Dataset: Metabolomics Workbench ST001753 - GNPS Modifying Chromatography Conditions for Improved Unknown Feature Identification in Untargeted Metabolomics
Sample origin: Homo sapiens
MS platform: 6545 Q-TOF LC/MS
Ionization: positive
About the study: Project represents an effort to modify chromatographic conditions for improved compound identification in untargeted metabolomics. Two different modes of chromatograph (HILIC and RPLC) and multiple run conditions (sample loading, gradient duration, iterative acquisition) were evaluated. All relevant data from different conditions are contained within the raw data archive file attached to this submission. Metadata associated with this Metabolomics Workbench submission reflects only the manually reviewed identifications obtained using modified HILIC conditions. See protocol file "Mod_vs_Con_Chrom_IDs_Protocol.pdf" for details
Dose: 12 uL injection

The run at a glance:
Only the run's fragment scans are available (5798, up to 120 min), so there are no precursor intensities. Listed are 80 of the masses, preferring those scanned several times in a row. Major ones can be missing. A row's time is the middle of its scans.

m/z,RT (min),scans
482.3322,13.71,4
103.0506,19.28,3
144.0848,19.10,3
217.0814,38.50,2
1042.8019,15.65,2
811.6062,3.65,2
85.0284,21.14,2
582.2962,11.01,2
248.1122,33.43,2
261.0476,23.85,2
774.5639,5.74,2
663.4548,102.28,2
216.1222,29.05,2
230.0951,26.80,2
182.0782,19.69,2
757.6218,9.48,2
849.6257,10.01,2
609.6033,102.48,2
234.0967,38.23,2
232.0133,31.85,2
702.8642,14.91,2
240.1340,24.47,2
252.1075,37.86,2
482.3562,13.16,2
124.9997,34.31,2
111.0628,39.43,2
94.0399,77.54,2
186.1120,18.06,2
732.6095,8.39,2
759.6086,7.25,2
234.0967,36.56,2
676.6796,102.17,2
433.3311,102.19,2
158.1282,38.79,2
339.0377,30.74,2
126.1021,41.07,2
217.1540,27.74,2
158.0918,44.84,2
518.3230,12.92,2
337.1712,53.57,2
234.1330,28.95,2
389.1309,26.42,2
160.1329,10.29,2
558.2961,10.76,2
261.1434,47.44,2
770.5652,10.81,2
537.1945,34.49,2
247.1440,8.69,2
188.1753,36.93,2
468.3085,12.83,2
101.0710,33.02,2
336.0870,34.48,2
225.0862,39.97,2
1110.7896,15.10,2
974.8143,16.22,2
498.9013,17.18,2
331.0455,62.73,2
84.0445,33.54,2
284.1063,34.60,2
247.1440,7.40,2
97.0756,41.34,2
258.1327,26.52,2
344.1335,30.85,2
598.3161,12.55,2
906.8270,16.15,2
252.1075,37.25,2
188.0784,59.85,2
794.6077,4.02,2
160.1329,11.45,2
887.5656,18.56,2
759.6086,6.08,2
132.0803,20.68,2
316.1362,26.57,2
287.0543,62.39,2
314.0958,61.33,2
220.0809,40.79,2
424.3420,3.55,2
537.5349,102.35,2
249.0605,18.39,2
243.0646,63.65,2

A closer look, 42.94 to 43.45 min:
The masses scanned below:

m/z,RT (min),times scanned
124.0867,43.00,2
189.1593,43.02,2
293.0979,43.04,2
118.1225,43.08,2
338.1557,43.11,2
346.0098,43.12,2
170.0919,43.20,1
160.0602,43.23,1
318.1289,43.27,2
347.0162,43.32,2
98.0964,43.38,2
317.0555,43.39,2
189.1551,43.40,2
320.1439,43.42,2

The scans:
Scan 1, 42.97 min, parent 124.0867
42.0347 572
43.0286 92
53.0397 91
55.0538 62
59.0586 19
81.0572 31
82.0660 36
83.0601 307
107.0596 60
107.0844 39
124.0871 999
The ion is C6H10N3+. Estimated probability 1.00.
Fragment ions: 42.0347 = C2H4N+ (loss of C4H6N2); 55.0538 = C4H7+ (loss of C2H3N3); 82.0660 = C5H8N+ (loss of CH2N2); 83.0601 = C4H7N2+ (loss of C2H3N); 107.0596 = C6H7N2+ (loss of NH3); 124.0871 = C6H10N3+ (precursor)

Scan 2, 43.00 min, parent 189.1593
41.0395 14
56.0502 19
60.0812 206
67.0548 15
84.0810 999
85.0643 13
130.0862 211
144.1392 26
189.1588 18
Putatively Nepsilon,nepsilon,nepsilon-trimethyllysine (C9H20N2O2, [M+H]+): C[N+](C)(C)CCCCC(N)C(=O)[O-]. Belongs to Organic acids and derivatives > Carboxylic acids and derivatives.
Fragment ions: 56.0502 = C3H6N+ (loss of C6H15NO2); 60.0812 = C3H10N+ protonated trimethylamine; 67.0548 = C5H7+; 84.0810 = C5H10N+ (loss of C4H11NO2); 85.0643 = C5H9O+ (loss of C4H12N2O); 130.0862 = C6H12NO2+ (loss of C3H9N); 144.1392 = C8H18NO+ (loss of CH3NO); 189.1588 = C9H21N2O2+ (precursor)

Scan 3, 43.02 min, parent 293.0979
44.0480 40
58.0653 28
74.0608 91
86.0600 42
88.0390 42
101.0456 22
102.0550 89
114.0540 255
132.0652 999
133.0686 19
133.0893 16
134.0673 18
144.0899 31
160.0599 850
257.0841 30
Neutral formula C10H16N2O8 ([M+H]+); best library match EDTA, SMILES O=C(O)CN(CCN(CC(=O)O)CC(=O)O)CC(=O)O. Compound class: Organic acids and derivatives / Carboxylic acids and derivatives.
Fragment ions: 74.0608 = C3H8NO+; 86.0600 = C4H8NO+; 88.0390 = C3H6NO2+; 102.0550 = C4H8NO2+ (loss of C6H9NO6); 114.0540 = C5H8NO2+ (loss of C5H9NO6); 132.0652 = C5H10NO3+ (loss of C5H7NO5); 160.0599 = C6H10NO4+ (piece *CCN(CC(=O)O)CC(=O)O)

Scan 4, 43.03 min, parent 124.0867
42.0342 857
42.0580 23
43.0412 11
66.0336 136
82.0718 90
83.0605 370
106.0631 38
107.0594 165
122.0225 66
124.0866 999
The ion is C6H10N3+. Estimated probability 1.00.
Fragment ions: 42.0342 = C2H4N+ (loss of C4H6N2); 66.0336 = C4H4N+ (loss of C2H6N2); 83.0605 = C4H7N2+ (loss of C2H3N); 107.0594 = C6H7N2+ (loss of NH3); 124.0866 = C6H10N3+ (precursor)

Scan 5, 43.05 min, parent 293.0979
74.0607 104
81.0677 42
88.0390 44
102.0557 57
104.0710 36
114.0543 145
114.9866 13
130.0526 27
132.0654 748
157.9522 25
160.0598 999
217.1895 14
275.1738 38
[M+H]+ of EDTA (C10H16N2O8); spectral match. O=C(O)CN(CCN(CC(=O)O)CC(=O)O)CC(=O)O. Compound class: Organic acids and derivatives > Carboxylic acids and derivatives.
Fragment ions: 74.0607 = C3H8NO+; 88.0390 = C3H6NO2+; 102.0557 = C4H8NO2+ (loss of C6H9NO6); 104.0710 = C4H10NO2+ (loss of C6H7NO6); 114.0543 = C5H8NO2+ (loss of C5H9NO6); 132.0654 = C5H10NO3+ (loss of C5H7NO5); 160.0598 = C6H10NO4+ (piece *CCN(CC(=O)O)CC(=O)O)

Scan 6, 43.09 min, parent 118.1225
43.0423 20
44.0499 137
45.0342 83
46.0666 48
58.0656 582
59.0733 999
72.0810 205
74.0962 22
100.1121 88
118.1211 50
The ion is C6H16NO+. Estimated probability 1.00. Class: Organonitrogen compounds.
Fragment ions: 44.0499 = C2H6N+ (loss of C4H10O); 45.0342 = C2H5O+ (loss of C4H11N); 58.0656 = C3H8N+ (loss of C3H8O); 72.0810 = C4H10N+ (loss of C2H6O); 100.1121 = C6H14N+ (loss of H2O)

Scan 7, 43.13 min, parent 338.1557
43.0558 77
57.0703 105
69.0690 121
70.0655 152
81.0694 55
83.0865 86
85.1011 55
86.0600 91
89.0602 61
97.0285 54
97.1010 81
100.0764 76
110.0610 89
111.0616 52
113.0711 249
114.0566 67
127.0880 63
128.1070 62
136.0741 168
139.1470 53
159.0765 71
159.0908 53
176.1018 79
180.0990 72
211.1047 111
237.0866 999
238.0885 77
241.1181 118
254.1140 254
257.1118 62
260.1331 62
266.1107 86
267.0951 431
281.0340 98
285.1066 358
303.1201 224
Ion C12H24N3O8+, likely [M+H]+ of C12H23N3O8; structure open. Estimated probability 0.77.
Fragment ions: 57.0703 = C4H9+; 69.0690 = C5H9+; 70.0655 = C4H8N+; 81.0694 = C6H9+; 83.0865 = C6H11+; 85.1011 = C6H13+; 86.0600 = C4H8NO+; 89.0602 = C4H9O2+; 97.0285 = C5H5O2+; 97.1010 = C7H13+; 100.0764 = C5H10NO+; 110.0610 = C6H8NO+; 113.0711 = C5H9N2O+; 128.1070 = C7H14NO+; 139.1470 = C10H19+ (loss of C2H5N3O8); 159.0765 = C6H11N2O3+ (loss of C6H13NO5); 159.0908 = C10H11N2+; 176.1018 = C6H14N3O3+ (loss of C6H10O5); 237.0866 = C11H13N2O4+; 241.1181 = C11H17N2O4+; 254.1140 = C11H16N3O4+; 257.1118 = C11H17N2O5+; 285.1066 = C12H17N2O6+ (loss of 2 H2O + NH3); 303.1201 = C12H19N2O7+ (loss of H2O + NH3)
Structure candidates for C12H23N3O8 [M+H]+, most likely first: NC(=O)NCCCC(NCC(=O)C(O)C(O)C(O)CO)C(=O)O (in silico), p=11%; NC(=O)NCCCC(NCC1(O)OC(CO)C(O)C1O)C(=O)O (in silico), p=3%; none of these, p=86%

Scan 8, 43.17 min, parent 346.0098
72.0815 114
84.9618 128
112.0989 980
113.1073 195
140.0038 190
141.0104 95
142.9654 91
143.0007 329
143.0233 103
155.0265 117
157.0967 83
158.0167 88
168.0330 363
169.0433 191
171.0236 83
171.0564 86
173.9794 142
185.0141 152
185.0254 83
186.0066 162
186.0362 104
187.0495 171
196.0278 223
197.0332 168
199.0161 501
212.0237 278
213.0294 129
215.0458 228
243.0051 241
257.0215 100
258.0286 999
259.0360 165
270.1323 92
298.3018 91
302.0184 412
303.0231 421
Low-mass fragments fit 113.1073 C6H13N2+, 72.0815 C4H10N+.

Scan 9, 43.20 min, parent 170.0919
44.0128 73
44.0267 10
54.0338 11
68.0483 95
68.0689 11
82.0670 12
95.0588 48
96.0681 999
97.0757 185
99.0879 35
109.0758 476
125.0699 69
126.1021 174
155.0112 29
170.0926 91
[M+H]+ of 3-methylhistidine (C7H11N3O2); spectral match. Cn1cncc1CC(N)C(=O)O The isomer 1-Methyl-L-histidine (Cn1cnc(CC(N)C(=O)O)c1) fits about as well. Belongs to Organic acids and derivatives > Carboxylic acids and derivatives.
Fragment ions: 97.0757 = C5H9N2+ (loss of C2H3NO2); 109.0758 = C6H9N2+ (loss of CH3NO2); 125.0699 = C6H9N2O+ (loss of CH3NO); 126.1021 = C6H12N3+ (loss of CO2); 170.0926 = C7H12N3O2+ (precursor)

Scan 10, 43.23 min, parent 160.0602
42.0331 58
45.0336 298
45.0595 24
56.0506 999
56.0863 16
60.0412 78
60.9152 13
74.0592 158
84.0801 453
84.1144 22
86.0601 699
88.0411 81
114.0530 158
Ion C6H10NO4+, likely [M+H]+ of C6H9NO4; structure open. Estimated probability 0.92. Class: Carboxylic acids and derivatives.
Fragment ions: 42.0331 = C2H4N+ (loss of C4H6O4); 45.0336 = C2H5O+ (loss of C4H5NO3); 74.0592 = C3H8NO+ (loss of C3H2O3); 86.0601 = C4H8NO+ (loss of C2H2O3)
Structure candidates, most likely first: 2-(2-oxomorpholin-4-yl)acetic acid, O=C(O)CN1CCOC(=O)C1 as [M+H]+, p=16%; N-(2-hydroxyethyl)iminodiacetic acid, O=C(O)CN(CCO)CC(=O)O as [M+H-H2O]+, p=16%; 4-(2-hydroxyethyl)morpholine-2,5-dione, O=C1CN(CCO)C(=O)CO1 as [M+H]+, p=7%; none of these, p=61%

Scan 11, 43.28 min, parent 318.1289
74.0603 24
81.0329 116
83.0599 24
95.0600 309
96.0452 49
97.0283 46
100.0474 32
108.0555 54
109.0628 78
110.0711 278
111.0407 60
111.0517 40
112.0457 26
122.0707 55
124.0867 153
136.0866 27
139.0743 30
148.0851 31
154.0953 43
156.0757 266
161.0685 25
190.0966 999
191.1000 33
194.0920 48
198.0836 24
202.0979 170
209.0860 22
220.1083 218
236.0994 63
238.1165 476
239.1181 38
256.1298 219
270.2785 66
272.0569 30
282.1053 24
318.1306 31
Ion C12H20N3O7+, likely [M+H]+ of C12H19N3O7; structure open. Estimated probability 0.96. Class: Carboxylic acids and derivatives.
Fragment ions: 81.0329 = C5H5O+; 95.0600 = C5H7N2+; 96.0452 = C5H6NO+; 97.0283 = C5H5O2+; 108.0555 = C5H6N3+; 110.0711 = C5H8N3+; 122.0707 = C6H8N3+ (loss of C6H12O7); 124.0867 = C6H10N3+ (loss of C6H10O7); 156.0757 = C6H10N3O2+ (loss of C6H10O5); 190.0966 = C10H12N3O+; 194.0920 = C9H12N3O2+ (loss of C3H8O5); 202.0979 = C11H12N3O+; 220.1083 = C11H14N3O2+; 256.1298 = C11H18N3O4+ (loss of CH2O3); 318.1306 = C12H20N3O7+ (precursor)
Structure candidates for C12H19N3O7 [M+H]+, most likely first: <small>D</small>-Fructose-<small>L</small>-histidine, O=C(O)C(Cc1cnc[nH]1)NCC(=O)C(O)C(O)C(O)CO, p=20%; N-(1-Deoxy-1-fructosyl)histidine, O=C(O)C(Cc1c[nH]cn1)NCC1(O)OC(CO)C(O)C1O, p=12%; O=C(O)C(Cc1cnc[nH]1)NCC1(O)OCC(O)C(O)C1O, p=5%; none of these, p=63%

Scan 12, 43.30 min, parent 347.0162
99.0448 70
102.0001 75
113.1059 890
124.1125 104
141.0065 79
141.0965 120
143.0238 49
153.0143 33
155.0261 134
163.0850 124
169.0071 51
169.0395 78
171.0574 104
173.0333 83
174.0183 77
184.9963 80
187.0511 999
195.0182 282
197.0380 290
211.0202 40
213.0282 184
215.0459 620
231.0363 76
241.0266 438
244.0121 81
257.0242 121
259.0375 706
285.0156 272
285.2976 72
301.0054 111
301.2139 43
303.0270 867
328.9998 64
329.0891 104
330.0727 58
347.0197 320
Precursor loses CO2 to 303.0270. Low-mass fragments fit 124.1125 C8H14N+, 99.0448 C5H7O2+.

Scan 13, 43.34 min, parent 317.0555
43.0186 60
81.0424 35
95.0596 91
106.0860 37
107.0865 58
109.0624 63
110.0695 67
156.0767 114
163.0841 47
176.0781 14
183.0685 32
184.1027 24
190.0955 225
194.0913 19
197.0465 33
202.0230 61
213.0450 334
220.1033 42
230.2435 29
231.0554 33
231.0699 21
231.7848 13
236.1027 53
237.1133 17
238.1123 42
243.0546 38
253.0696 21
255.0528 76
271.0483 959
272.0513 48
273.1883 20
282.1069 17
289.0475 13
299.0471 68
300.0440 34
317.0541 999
Low-mass fragments fit 107.0865 C8H11+, 95.0596 C5H7N2+, 43.0186 C2H3O+.

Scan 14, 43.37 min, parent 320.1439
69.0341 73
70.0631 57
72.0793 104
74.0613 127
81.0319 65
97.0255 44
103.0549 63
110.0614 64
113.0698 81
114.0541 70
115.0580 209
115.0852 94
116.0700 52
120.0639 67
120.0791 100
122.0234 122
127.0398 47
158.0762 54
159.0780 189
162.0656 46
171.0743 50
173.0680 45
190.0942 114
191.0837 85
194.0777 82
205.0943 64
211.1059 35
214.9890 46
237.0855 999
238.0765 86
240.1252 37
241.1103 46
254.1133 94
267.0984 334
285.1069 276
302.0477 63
Best ion formula, uncertain: C12H22N3O7+. This scan alone may not settle the call. Estimated probability 0.90.
Fragment ions: 69.0341 = C4H5O+; 103.0549 = C8H7+; 114.0541 = C5H8NO2+; 116.0700 = C5H10NO2+; 122.0234 = C6H4NO2+; 127.0398 = C6H7O3+ (loss of C6H15N3O4); 159.0780 = C9H9N3+•; 162.0656 = C8H8N3O+; 194.0777 = C5H12N3O5+ (loss of C7H10O2); 237.0855 = C11H13N2O4+; 254.1133 = C11H16N3O4+; 267.0984 = C12H15N2O5+ (loss of 2 H2O + NH3); 285.1069 = C12H17N2O6+ (loss of H2O + NH3)

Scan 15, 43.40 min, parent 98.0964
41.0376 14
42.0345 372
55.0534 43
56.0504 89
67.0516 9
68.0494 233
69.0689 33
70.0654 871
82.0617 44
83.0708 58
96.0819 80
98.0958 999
The ion is C6H12N+. Estimated probability 1.00.
Fragment ions: 42.0345 = C2H4N+ (loss of C4H8); 55.0534 = C4H7+ (loss of C2H5N); 56.0504 = C3H6N+ (loss of C3H6); 68.0494 = C4H6N+ (loss of C2H6); 70.0654 = C4H8N+ (loss of C2H4); 98.0958 = C6H12N+ (precursor)
Structure candidates, most likely first: 1-methylpiperidin-3-ol, CN1CCCC(O)C1 as [M+H-H2O]+, p=10%; 1-methyl-1-azoniabicyclo[3.1.0]hexane, C[N+]12CCCC1C2 as [M]+, p=5%; 1-ethyl-3,4-dihydro-2H-pyrrol-1-ium, CC[N+]1=CCCC1 as [M]+, p=3%; none of these, p=82%

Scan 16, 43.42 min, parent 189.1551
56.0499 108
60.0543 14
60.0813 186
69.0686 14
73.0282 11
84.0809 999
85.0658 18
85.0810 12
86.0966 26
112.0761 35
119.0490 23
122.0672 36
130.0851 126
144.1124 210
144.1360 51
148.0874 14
No annotation.

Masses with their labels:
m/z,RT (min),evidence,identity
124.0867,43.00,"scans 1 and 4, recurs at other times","C6H10N3+ (perhaps background, or a peak's tail)"
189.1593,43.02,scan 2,"putatively Nepsilon,nepsilon,nepsilon-trimethyllysine, C9H20N2O2 [M+H]+"
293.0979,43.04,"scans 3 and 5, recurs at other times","putatively EDTA, C10H16N2O8 [M+H]+, usually a lab contaminant (perhaps background, or a peak's tail)"
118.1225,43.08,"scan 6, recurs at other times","C6H16NO+ (perhaps background, or a peak's tail)"
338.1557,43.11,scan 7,probably C12H23N3O8 [M+H]+
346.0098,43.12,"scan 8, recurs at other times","unassigned (perhaps background, or a peak's tail)"
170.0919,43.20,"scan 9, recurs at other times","putatively 3-methylhistidine or an isomer, C7H11N3O2 [M+H]+ (perhaps background, or a peak's tail)"
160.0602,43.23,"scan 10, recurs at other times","probably C6H9NO4 [M+H]+ (perhaps background, or a peak's tail)"
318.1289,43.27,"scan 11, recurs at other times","probably C12H19N3O7 [M+H]+ (perhaps background, or a peak's tail)"
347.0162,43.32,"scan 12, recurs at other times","unassigned (perhaps background, or a peak's tail)"
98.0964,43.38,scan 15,C6H12N+
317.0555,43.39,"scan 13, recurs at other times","unassigned (perhaps background, or a peak's tail)"
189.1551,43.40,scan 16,unassigned
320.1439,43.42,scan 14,tentatively C12H22N3O7+